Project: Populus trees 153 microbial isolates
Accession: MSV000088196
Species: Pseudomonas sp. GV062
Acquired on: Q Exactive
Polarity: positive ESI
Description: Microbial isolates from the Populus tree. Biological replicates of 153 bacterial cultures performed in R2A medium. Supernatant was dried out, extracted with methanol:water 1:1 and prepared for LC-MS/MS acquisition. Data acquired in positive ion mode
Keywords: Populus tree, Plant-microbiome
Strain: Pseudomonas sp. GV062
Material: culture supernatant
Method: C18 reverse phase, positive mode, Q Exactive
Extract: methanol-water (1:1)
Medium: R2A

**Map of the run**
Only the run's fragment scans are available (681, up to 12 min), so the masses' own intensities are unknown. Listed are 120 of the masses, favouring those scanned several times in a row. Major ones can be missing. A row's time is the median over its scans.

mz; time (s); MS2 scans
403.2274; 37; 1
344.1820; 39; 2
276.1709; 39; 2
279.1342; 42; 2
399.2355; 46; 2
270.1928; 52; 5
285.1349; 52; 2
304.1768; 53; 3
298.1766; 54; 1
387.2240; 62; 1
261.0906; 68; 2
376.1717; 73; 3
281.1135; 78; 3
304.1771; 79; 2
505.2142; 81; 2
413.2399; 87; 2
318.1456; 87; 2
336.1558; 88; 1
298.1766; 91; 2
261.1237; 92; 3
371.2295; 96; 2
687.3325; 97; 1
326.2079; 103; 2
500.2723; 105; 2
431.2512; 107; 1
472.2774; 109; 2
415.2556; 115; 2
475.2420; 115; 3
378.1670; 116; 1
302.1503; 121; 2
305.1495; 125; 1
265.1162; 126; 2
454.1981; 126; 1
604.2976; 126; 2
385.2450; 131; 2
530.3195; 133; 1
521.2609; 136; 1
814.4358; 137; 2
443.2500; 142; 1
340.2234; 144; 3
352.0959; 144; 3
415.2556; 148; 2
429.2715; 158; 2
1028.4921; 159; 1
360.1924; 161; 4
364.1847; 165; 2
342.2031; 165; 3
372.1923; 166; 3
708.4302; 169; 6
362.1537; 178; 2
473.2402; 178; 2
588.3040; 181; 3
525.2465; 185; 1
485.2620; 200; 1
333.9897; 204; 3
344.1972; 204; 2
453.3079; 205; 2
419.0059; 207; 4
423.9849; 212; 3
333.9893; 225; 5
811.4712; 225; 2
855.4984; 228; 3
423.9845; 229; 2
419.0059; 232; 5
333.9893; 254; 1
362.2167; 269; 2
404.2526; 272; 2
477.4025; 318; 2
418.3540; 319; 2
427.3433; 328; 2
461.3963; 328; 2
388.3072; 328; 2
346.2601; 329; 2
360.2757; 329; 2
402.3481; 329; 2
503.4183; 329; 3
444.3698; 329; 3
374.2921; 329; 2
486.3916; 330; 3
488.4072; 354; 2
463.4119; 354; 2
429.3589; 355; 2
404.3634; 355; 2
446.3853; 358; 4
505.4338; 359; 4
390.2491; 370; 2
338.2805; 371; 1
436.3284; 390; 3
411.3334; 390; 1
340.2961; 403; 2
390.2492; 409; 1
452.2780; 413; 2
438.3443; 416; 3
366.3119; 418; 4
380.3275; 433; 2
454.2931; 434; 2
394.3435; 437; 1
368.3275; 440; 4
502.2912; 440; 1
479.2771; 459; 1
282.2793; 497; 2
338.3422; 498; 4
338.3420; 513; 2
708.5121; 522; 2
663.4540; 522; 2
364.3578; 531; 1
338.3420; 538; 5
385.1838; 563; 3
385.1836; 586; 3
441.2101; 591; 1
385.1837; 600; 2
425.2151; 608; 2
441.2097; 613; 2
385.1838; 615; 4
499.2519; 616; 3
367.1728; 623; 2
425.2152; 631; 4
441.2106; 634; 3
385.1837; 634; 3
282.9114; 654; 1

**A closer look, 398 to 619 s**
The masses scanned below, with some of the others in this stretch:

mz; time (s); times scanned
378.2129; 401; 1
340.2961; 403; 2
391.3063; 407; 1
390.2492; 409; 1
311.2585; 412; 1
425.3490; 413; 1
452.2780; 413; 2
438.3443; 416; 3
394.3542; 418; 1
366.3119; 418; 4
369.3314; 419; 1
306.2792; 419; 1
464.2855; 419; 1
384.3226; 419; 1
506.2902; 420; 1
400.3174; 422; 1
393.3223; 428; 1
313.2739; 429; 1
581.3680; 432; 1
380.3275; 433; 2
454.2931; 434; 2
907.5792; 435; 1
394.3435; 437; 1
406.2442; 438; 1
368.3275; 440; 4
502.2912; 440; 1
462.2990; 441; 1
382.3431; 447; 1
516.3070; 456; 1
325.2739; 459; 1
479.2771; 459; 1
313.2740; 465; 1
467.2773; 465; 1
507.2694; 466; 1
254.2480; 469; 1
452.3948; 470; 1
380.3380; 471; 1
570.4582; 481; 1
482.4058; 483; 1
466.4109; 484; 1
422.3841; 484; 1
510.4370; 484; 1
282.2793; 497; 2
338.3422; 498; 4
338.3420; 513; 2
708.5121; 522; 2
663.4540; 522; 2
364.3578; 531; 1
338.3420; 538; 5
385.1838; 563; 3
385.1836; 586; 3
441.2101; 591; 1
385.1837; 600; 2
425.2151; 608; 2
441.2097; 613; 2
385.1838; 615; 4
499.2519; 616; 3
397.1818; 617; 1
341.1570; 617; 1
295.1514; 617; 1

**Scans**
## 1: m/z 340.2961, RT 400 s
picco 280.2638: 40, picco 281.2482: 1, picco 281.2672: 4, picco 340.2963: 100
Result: Likely formula C19H37N3O2 ([M+H]+, ion C19H38N3O2+).
Annotated peaks: m/z 340.2963 C19H38N3O2+ (precursor); m/z 280.2638 C18H34NO+ loss of CH4N2O
Ranked candidates for C19H37N3O2 [M+H]+: CCCCCCCCCCCCCCC(=CC(=O)O)CN=C(N)N (in silico) 8%; 18-(diaminomethylideneamino)octadec-9-enoic acid, NC(N)=NCCCCCCCCC=CCCCCCCCC(=O)O 6%; none of these 86%

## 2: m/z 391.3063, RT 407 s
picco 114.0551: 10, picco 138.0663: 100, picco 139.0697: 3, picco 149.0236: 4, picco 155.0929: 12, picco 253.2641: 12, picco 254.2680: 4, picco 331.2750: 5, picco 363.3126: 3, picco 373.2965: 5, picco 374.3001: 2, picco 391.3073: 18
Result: Tentative formulas, best first: C22H39N4O2+ 0.77. If right, neutral C22H38N4O2, [M+H]+. Under C22H39N4O2+: assigned product ions: 373.2965 C22H37N4O+, 331.2750 C21H35N2O+, 253.2641 C16H33N2+, 155.0929 C6H11N4O+, 138.0663 C6H8N3O+, 114.0551 C5H8NO2+.

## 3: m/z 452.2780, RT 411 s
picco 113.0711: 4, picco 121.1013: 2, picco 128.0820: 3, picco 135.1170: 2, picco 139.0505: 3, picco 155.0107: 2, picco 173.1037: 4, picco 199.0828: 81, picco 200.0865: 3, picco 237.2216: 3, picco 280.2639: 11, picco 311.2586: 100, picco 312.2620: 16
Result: [M+H]+ of LPE 16:1, C21H42NO7P (rule-based lipid annotation).
Annotated peaks: m/z 311.2586 C19H35O3+; m/z 280.2639 C18H34NO+

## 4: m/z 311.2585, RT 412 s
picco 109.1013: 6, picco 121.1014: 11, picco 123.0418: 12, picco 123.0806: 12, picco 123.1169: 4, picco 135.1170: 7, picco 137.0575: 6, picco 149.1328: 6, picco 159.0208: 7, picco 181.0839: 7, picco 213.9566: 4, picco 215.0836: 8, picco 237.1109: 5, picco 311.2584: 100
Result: Tentatively the lipid MG 16:1 (C19H36O4, [M+H-H2O]+).
Annotated peaks: m/z 311.2584 C19H35O3+ (precursor); m/z 149.1328 C11H17+; m/z 135.1170 C10H15+; m/z 123.1169 C9H15+; m/z 123.0806 C8H11O+; m/z 121.1014 C9H13+; m/z 109.1013 C8H13+

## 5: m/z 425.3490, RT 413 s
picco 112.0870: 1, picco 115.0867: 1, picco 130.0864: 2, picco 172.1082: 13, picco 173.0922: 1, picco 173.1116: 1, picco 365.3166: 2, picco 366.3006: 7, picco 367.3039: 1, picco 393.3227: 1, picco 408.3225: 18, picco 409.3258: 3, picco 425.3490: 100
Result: Likely formula C23H44N4O3 ([M+H]+, ion C23H45N4O3+). Class: Carboxylic acids and derivatives.
Annotated peaks: m/z 425.3490 C23H45N4O3+ (precursor); m/z 408.3225 C23H42N3O3+ loss of NH3; m/z 393.3227 C22H41N4O2+ loss of CH4O; m/z 366.3006 C22H40NO3+ loss of CH5N3; m/z 365.3166 C22H41N2O2+ loss of CH4N2O; m/z 173.0922 C7H13N2O3+; m/z 172.1082 C7H14N3O2+; m/z 130.0864 C6H12NO2+; m/z 115.0867 C5H11N2O+; m/z 112.0870 C5H10N3+

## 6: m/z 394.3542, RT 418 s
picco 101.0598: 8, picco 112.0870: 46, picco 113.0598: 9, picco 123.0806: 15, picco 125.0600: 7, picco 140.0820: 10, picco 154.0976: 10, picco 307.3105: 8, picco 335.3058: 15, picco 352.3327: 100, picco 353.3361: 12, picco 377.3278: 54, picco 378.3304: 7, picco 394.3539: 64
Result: Ion formula probably C22H44N5O+.
Annotated peaks: m/z 394.3539 C22H44N5O+ (precursor); m/z 377.3278 C22H41N4O+ loss of NH3; m/z 352.3327 C21H42N3O+ loss of CH2N2; m/z 335.3058 C21H39N2O+ loss of CH5N3; m/z 307.3105 C20H39N2+ loss of C2H5N3O; m/z 154.0976 C7H12N3O+; m/z 140.0820 C6H10N3O+; m/z 123.0806 C8H11O+; m/z 112.0870 C5H10N3+

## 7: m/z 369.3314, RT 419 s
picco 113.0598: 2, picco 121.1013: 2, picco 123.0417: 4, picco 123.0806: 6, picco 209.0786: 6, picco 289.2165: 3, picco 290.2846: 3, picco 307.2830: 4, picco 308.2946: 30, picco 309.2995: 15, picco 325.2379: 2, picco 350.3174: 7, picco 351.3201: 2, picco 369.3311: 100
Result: By mass alone: 123.0806 C8H11O+, 121.1013 C9H13+, 113.0598 C6H9O2+.

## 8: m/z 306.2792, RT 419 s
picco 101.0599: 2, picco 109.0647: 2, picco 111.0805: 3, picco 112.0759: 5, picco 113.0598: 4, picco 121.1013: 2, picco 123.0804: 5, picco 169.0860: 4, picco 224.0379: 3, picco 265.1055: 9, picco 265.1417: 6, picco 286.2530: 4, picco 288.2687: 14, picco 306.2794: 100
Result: Composition C20H36NO+; not identified further.

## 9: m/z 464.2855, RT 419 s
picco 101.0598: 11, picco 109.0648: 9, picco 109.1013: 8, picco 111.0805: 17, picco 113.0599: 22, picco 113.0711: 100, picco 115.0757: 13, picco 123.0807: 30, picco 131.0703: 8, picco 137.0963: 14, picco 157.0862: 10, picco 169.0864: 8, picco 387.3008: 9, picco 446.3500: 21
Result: By mass alone: 169.0864 C9H13O3+, 157.0862 C8H13O3+, 137.0963 C9H13O+, 131.0703 C6H11O3+, 123.0807 C8H11O+, 115.0757 C6H11O2+, 113.0711 C5H9N2O+, 113.0599 C6H9O2+, 111.0805 C7H11O+, 109.1013 C8H13+, 109.0648 C7H9O+, 101.0598 C5H9O2+.

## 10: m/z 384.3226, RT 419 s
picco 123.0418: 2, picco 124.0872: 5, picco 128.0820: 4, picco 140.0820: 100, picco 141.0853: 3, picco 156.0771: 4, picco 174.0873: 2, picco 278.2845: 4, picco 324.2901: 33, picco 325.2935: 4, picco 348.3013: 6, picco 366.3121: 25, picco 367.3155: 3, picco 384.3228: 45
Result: Ion formula probably C21H42N3O3+. Another ion of the same compound would help confirm this.
Annotated peaks: m/z 384.3228 C21H42N3O3+ (precursor); m/z 366.3121 C21H40N3O2+ loss of H2O; m/z 348.3013 C21H38N3O+ loss of 2 H2O; m/z 324.2901 C20H38NO2+ loss of CH4N2O; m/z 140.0820 C6H10N3O+; m/z 128.0820 C5H10N3O+; m/z 124.0872 C6H10N3+

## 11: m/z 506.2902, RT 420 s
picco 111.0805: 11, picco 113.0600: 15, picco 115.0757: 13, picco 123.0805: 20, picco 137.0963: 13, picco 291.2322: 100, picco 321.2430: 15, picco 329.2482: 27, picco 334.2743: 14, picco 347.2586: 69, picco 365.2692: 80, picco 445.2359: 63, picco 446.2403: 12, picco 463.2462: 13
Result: By mass alone: 137.0963 C9H13O+, 123.0805 C8H11O+, 115.0757 C6H11O2+, 113.0600 C6H9O2+, 111.0805 C7H11O+.

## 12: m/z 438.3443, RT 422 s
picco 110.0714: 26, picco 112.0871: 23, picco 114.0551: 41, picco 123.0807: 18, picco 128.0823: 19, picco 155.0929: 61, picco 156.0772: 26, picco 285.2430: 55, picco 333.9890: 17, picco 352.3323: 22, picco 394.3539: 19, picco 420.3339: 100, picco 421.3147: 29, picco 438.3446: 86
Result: Ion formula probably C23H44N5O3+.
Annotated peaks: m/z 438.3446 C23H44N5O3+ (precursor); m/z 420.3339 C23H42N5O2+ loss of H2O; m/z 394.3539 C22H44N5O+ loss of CO2; m/z 352.3323 C21H42N3O+ loss of C2H2N2O2; m/z 285.2430 C17H33O3+; m/z 156.0772 C6H10N3O2+; m/z 155.0929 C6H11N4O+; m/z 128.0823 C5H10N3O+; m/z 123.0807 C8H11O+; m/z 114.0551 C5H8NO2+; m/z 112.0871 C5H10N3+; m/z 110.0714 C5H8N3+

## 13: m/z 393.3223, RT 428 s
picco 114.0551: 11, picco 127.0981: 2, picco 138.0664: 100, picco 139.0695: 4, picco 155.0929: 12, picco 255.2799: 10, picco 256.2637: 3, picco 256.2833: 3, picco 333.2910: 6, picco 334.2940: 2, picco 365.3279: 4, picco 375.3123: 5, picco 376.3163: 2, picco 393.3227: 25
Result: Composition C22H41N4O2+; not identified further.
Annotated peaks: m/z 393.3227 C22H41N4O2+ (precursor); m/z 375.3123 C22H39N4O+ loss of H2O; m/z 333.2910 C21H37N2O+ loss of CH4N2O; m/z 255.2799 C16H35N2+; m/z 155.0929 C6H11N4O+; m/z 138.0664 C6H8N3O+; m/z 114.0551 C5H8NO2+

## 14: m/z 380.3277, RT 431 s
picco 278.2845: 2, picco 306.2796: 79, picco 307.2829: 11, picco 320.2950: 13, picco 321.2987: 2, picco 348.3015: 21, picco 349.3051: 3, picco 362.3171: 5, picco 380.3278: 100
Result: Likely formula C22H41N3O2 ([M+H]+, ion C22H42N3O2+).
Annotated peaks: m/z 380.3278 C22H42N3O2+ (precursor); m/z 362.3171 C22H40N3O+ loss of H2O; m/z 348.3015 C21H38N3O+ loss of CH4O; m/z 320.2950 C21H38NO+ loss of CH4N2O; m/z 306.2796 C20H36NO+ loss of C2H6N2O

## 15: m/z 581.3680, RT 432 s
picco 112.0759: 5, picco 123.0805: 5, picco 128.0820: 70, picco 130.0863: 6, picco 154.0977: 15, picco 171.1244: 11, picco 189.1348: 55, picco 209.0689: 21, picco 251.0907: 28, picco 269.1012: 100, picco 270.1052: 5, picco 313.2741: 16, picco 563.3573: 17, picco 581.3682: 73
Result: Precursor loses H2O to 563.3573. By mass alone: 171.1244 C7H15N4O+, 154.0977 C7H12N3O+, 130.0863 C6H12NO2+, 128.0820 C5H10N3O+, 112.0759 C6H10NO+. Tentative formulas, best first: C31H50N4NaO5+ 0.22.

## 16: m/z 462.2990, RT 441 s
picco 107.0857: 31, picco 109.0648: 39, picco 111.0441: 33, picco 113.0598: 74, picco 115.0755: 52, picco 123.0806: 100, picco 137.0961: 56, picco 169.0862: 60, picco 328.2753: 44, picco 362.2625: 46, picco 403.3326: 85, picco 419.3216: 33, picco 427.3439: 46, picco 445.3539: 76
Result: By mass alone: 137.0961 C9H13O+, 123.0806 C8H11O+, 115.0755 C6H11O2+, 113.0598 C6H9O2+, 111.0441 C6H7O2+, 109.0648 C7H9O+, 107.0857 C8H11+.

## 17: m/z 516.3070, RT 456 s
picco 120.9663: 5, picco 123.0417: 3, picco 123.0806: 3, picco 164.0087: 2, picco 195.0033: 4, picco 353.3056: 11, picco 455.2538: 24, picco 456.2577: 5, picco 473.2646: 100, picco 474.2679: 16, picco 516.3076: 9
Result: Likely formula C24H48NO7P ([M+Na]+, ion C24H48NNaO7P+).
Annotated peaks: m/z 516.3076 C24H48NNaO7P+ (precursor); m/z 473.2646 C22H43NaO7P+ loss of C2H5N; m/z 455.2538 C22H41NaO6P+ loss of C2H7NO; m/z 353.3056 C22H41O3+

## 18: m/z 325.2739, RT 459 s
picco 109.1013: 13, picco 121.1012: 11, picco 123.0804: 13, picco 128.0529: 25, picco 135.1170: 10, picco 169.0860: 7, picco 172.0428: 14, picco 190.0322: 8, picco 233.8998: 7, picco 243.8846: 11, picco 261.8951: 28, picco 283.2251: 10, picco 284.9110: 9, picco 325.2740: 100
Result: Composition C20H37O3+; not identified further. A better scan would help confirm this.

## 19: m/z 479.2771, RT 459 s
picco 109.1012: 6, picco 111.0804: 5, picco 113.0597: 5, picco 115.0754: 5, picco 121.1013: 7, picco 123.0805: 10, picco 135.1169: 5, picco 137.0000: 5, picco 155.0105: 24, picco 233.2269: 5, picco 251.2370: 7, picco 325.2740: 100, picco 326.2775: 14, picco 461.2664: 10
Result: Tentatively the lipid LPG 17:1 (C23H45O9P, [M+H-H2O]+).
Annotated peaks: m/z 461.2664 C23H42O7P+ loss of H2O; m/z 325.2740 C20H37O3+; m/z 251.2370 C17H31O+; m/z 233.2269 C17H29+; m/z 155.0105 C3H8O5P+; m/z 137.0000 C3H6O4P+; m/z 135.1169 C10H15+; m/z 123.0805 C8H11O+; m/z 121.1013 C9H13+; m/z 115.0754 C6H11O2+; m/z 113.0597 C6H9O2+; m/z 111.0804 C7H11O+; m/z 109.1012 C8H13+

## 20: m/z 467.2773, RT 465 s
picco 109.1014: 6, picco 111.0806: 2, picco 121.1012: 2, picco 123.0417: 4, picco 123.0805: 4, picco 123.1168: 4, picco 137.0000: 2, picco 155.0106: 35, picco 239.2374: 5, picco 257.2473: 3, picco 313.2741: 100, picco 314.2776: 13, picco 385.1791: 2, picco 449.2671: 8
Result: Likely the lipid LPG 16:0 (C22H45O9P, [M+H-H2O]+).
Annotated peaks: m/z 449.2671 C22H42O7P+ loss of H2O; m/z 313.2741 C19H37O3+; m/z 239.2374 C16H31O+; m/z 155.0106 C3H8O5P+; m/z 109.1014 C8H13+

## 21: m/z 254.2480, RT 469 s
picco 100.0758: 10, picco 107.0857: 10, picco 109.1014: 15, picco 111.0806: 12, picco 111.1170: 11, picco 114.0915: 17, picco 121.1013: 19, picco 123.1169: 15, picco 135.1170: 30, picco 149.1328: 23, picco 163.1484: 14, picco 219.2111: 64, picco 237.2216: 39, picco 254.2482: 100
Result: Likely formula C16H31NO ([M+H]+, ion C16H32NO+). Class: Fatty Acyls.
Annotated peaks: m/z 254.2482 C16H32NO+ (precursor); m/z 237.2216 C16H29O+ loss of NH3; m/z 219.2111 C16H27+ loss of H2O + NH3; m/z 135.1170 C10H15+; m/z 123.1169 C9H15+; m/z 121.1013 C9H13+; m/z 114.0915 C6H12NO+; m/z 111.1170 C8H15+; m/z 111.0806 C7H11O+; m/z 109.1014 C8H13+; m/z 107.0857 C8H11+; m/z 100.0758 C5H10NO+

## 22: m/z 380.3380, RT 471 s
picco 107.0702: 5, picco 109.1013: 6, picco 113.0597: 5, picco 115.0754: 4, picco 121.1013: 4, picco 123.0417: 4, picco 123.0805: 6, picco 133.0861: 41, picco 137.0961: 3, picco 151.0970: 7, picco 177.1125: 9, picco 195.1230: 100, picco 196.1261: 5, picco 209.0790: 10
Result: [M+NH4]+ of C20H42O5; a weak lead is 3,6,9,12-Tetraoxatetracosan-1-ol, CCCCCCCCCCCCOCCOCCOCCOCCO or something close to it. Class: Organooxygen compounds.
Annotated peaks: m/z 195.1230 C8H19O5+; m/z 151.0970 C6H15O4+; m/z 123.0805 C8H11O+; m/z 121.1013 C9H13+; m/z 115.0754 C6H11O2+; m/z 113.0597 C6H9O2+; m/z 109.1013 C8H13+; m/z 107.0702 C4H11O3+

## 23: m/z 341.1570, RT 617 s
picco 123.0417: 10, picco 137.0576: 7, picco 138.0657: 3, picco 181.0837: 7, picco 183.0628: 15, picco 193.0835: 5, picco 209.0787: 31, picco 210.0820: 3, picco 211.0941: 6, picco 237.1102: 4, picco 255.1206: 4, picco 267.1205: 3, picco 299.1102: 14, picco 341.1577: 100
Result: Ion formula probably C15H26NaO7+.
Annotated peaks: m/z 341.1577 C15H26NaO7+ (precursor); m/z 299.1102 C12H20NaO7+ loss of C3H6; m/z 267.1205 C12H20NaO5+ loss of C3H6O2; m/z 255.1206 C11H20NaO5+ loss of C4H6O2; m/z 237.1102 C11H18NaO4+; m/z 211.0941 C9H16NaO4+; m/z 209.0787 C9H14NaO4+; m/z 193.0835 C9H14NaO3+; m/z 183.0628 C7H12NaO4+; m/z 181.0837 C8H14NaO3+; m/z 137.0576 C6H10NaO2+; m/z 123.0417 C5H8NaO2+

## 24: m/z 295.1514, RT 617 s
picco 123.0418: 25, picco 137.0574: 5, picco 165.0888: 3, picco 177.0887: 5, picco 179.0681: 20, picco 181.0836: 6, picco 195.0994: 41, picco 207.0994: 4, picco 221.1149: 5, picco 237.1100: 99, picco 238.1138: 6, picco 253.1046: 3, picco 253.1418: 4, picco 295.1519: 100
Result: Likely formula C14H24O5 ([M+Na]+, ion C14H24NaO5+).
Annotated peaks: m/z 295.1519 C14H24NaO5+ (precursor); m/z 253.1418 C12H22NaO4+ loss of C2H2O; m/z 237.1100 C11H18NaO4+ loss of C3H6O; m/z 221.1149 C11H18NaO3+ loss of C3H6O2; m/z 195.0994 C9H16NaO3+; m/z 181.0836 C8H14NaO3+; m/z 179.0681 C8H12NaO3+; m/z 177.0887 C9H14NaO2+; m/z 137.0574 C6H10NaO2+; m/z 123.0418 C5H8NaO2+
Ranked candidates for C14H24O5 [M+Na]+: CC(CC1COC(C)(C)O1)C1OC(C)(C)OC1C=O 10%; CC=CC1OC(C)(C)OC1C(O)C1COC(C)(C)O1 5%; none of these 85%

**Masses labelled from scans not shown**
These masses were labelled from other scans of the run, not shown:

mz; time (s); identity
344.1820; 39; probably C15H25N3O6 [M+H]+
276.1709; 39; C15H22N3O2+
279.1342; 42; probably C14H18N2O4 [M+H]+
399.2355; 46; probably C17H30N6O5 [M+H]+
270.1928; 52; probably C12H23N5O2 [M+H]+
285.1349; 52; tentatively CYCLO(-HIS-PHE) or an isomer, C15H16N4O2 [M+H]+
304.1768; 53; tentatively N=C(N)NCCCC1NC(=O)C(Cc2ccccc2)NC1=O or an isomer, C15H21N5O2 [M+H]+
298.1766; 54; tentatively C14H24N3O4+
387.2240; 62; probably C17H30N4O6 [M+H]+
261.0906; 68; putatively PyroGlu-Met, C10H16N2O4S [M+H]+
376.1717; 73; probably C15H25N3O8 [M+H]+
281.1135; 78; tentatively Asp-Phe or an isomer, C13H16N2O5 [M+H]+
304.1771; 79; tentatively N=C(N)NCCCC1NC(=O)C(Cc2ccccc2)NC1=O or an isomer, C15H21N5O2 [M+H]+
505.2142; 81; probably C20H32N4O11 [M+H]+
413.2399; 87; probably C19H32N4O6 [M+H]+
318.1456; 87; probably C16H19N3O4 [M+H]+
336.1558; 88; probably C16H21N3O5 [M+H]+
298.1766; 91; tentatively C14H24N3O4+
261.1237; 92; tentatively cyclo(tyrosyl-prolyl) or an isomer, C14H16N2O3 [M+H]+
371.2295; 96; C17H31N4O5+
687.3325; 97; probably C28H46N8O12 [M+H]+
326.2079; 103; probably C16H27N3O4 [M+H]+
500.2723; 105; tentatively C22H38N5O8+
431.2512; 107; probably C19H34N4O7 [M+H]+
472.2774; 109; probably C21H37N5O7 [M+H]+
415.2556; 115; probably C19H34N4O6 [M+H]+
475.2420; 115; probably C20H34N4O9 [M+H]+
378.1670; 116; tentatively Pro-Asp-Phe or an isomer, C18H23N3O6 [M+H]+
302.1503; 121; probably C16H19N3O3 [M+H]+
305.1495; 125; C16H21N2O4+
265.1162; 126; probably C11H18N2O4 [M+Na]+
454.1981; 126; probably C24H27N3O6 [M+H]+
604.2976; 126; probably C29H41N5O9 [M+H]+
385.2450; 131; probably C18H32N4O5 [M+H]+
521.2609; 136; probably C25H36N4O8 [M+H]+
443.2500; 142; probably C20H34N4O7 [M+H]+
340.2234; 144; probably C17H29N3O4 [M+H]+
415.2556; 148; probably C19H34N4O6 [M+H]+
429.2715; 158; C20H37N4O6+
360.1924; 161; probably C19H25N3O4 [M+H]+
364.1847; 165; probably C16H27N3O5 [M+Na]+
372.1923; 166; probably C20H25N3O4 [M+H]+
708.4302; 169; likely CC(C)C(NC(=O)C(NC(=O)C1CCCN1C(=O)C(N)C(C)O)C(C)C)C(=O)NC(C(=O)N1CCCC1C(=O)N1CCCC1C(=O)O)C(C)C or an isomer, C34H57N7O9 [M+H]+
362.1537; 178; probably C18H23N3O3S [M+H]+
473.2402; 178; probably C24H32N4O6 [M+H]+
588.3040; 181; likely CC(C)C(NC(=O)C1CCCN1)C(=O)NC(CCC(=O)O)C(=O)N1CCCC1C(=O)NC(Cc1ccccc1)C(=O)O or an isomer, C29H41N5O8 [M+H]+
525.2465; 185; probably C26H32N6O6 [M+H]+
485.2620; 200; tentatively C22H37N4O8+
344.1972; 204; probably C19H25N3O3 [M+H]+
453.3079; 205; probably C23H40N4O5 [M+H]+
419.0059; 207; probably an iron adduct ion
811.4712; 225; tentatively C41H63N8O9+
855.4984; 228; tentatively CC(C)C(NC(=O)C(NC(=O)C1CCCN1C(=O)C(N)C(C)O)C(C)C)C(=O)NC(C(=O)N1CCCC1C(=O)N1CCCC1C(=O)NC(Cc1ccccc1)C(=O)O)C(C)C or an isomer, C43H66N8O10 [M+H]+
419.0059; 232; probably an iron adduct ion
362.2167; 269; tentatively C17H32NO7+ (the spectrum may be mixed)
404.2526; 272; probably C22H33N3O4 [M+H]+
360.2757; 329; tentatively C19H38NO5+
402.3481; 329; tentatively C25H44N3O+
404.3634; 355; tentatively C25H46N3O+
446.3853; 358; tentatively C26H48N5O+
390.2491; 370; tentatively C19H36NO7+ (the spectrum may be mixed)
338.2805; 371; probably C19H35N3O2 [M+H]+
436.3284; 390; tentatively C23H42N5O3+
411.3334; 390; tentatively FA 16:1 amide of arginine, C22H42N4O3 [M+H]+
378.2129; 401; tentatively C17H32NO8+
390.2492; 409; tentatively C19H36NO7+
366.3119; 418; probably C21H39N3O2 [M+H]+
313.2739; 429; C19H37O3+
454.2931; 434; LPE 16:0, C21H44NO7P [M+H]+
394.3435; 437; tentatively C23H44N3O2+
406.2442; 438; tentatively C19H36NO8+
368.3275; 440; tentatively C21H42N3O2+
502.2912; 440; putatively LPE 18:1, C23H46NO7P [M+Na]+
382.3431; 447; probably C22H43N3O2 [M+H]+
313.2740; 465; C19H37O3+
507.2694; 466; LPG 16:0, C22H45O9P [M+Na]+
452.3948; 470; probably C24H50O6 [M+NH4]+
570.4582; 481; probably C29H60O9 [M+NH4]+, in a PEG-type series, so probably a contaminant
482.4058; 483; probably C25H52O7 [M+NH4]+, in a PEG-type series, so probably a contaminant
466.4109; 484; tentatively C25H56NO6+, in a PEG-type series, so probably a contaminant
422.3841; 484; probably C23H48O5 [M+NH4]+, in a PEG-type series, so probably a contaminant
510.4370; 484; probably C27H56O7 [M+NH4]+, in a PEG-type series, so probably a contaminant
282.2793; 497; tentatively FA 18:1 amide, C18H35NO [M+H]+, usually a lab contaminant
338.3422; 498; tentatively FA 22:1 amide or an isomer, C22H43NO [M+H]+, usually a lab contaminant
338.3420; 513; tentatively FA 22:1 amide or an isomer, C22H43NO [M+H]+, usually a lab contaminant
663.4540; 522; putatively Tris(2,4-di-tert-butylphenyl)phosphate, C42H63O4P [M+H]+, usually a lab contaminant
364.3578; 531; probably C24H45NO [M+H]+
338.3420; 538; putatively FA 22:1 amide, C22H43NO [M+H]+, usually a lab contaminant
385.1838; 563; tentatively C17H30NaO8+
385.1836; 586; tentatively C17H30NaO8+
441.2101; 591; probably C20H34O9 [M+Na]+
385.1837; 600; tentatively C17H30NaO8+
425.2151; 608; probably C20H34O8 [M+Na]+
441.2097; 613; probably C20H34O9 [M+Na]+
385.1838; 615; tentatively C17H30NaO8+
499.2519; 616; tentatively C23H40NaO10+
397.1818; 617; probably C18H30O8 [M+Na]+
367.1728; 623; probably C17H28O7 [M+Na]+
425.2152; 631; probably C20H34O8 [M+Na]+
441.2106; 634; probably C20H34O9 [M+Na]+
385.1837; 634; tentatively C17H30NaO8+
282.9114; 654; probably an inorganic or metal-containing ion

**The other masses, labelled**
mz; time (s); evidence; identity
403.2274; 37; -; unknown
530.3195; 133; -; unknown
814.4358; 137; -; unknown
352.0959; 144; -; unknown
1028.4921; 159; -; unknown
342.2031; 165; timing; probably [M+H]+ of the molecule that gives 364.1847 (C16H27N3O5)
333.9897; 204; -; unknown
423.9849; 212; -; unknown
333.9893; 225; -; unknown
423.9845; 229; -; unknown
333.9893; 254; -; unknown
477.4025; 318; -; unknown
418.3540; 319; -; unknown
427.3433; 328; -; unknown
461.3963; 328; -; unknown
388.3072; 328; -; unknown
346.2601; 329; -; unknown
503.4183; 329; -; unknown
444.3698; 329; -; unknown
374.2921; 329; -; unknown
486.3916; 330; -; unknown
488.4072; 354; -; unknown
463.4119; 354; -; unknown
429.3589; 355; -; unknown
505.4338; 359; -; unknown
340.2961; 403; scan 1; probably C19H37N3O2 [M+H]+
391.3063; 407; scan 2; unknown
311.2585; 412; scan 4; tentatively MG 16:1, C19H36O4 [M+H-H2O]+
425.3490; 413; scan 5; probably C23H44N4O3 [M+H]+
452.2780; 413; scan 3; LPE 16:1, C21H42NO7P [M+H]+
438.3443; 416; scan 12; tentatively C23H44N5O3+
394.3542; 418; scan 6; tentatively C22H44N5O+
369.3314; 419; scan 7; unknown
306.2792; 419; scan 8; probably C20H36NO+
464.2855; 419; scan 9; unknown
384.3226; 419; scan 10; tentatively C21H42N3O3+
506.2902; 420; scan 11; unknown
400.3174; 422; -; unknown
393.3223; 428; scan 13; C22H41N4O2+
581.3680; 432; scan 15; unknown
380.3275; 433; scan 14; probably C22H41N3O2 [M+H]+
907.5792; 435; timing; probably [2M+H]+ of the molecule that gives 454.2931 (LPE 16:0)
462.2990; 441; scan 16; unknown
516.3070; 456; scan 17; probably C24H48NO7P [M+Na]+
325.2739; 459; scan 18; probably C20H37O3+
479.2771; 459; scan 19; tentatively LPG 17:1, C23H45O9P [M+H-H2O]+
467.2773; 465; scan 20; likely LPG 16:0, C22H45O9P [M+H-H2O]+
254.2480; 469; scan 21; probably C16H31NO [M+H]+
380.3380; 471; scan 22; tentatively 3,6,9,12-Tetraoxatetracosan-1-ol or an isomer, C20H42O5 [M+NH4]+, usually a lab contaminant
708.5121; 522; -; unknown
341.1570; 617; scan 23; tentatively C15H26NaO7+
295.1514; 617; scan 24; probably C14H24O5 [M+Na]+

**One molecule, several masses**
- At 165 s, 2 masses probably come from one molecule, C16H27N3O5: 364.1847 [M+Na]+ and 342.2031 [M+H]+.
- At 434 s, 2 masses probably come from one molecule, LPE 16:0 (C21H44NO7P): 454.2931 [M+H]+ and 907.5792 [2M+H]+.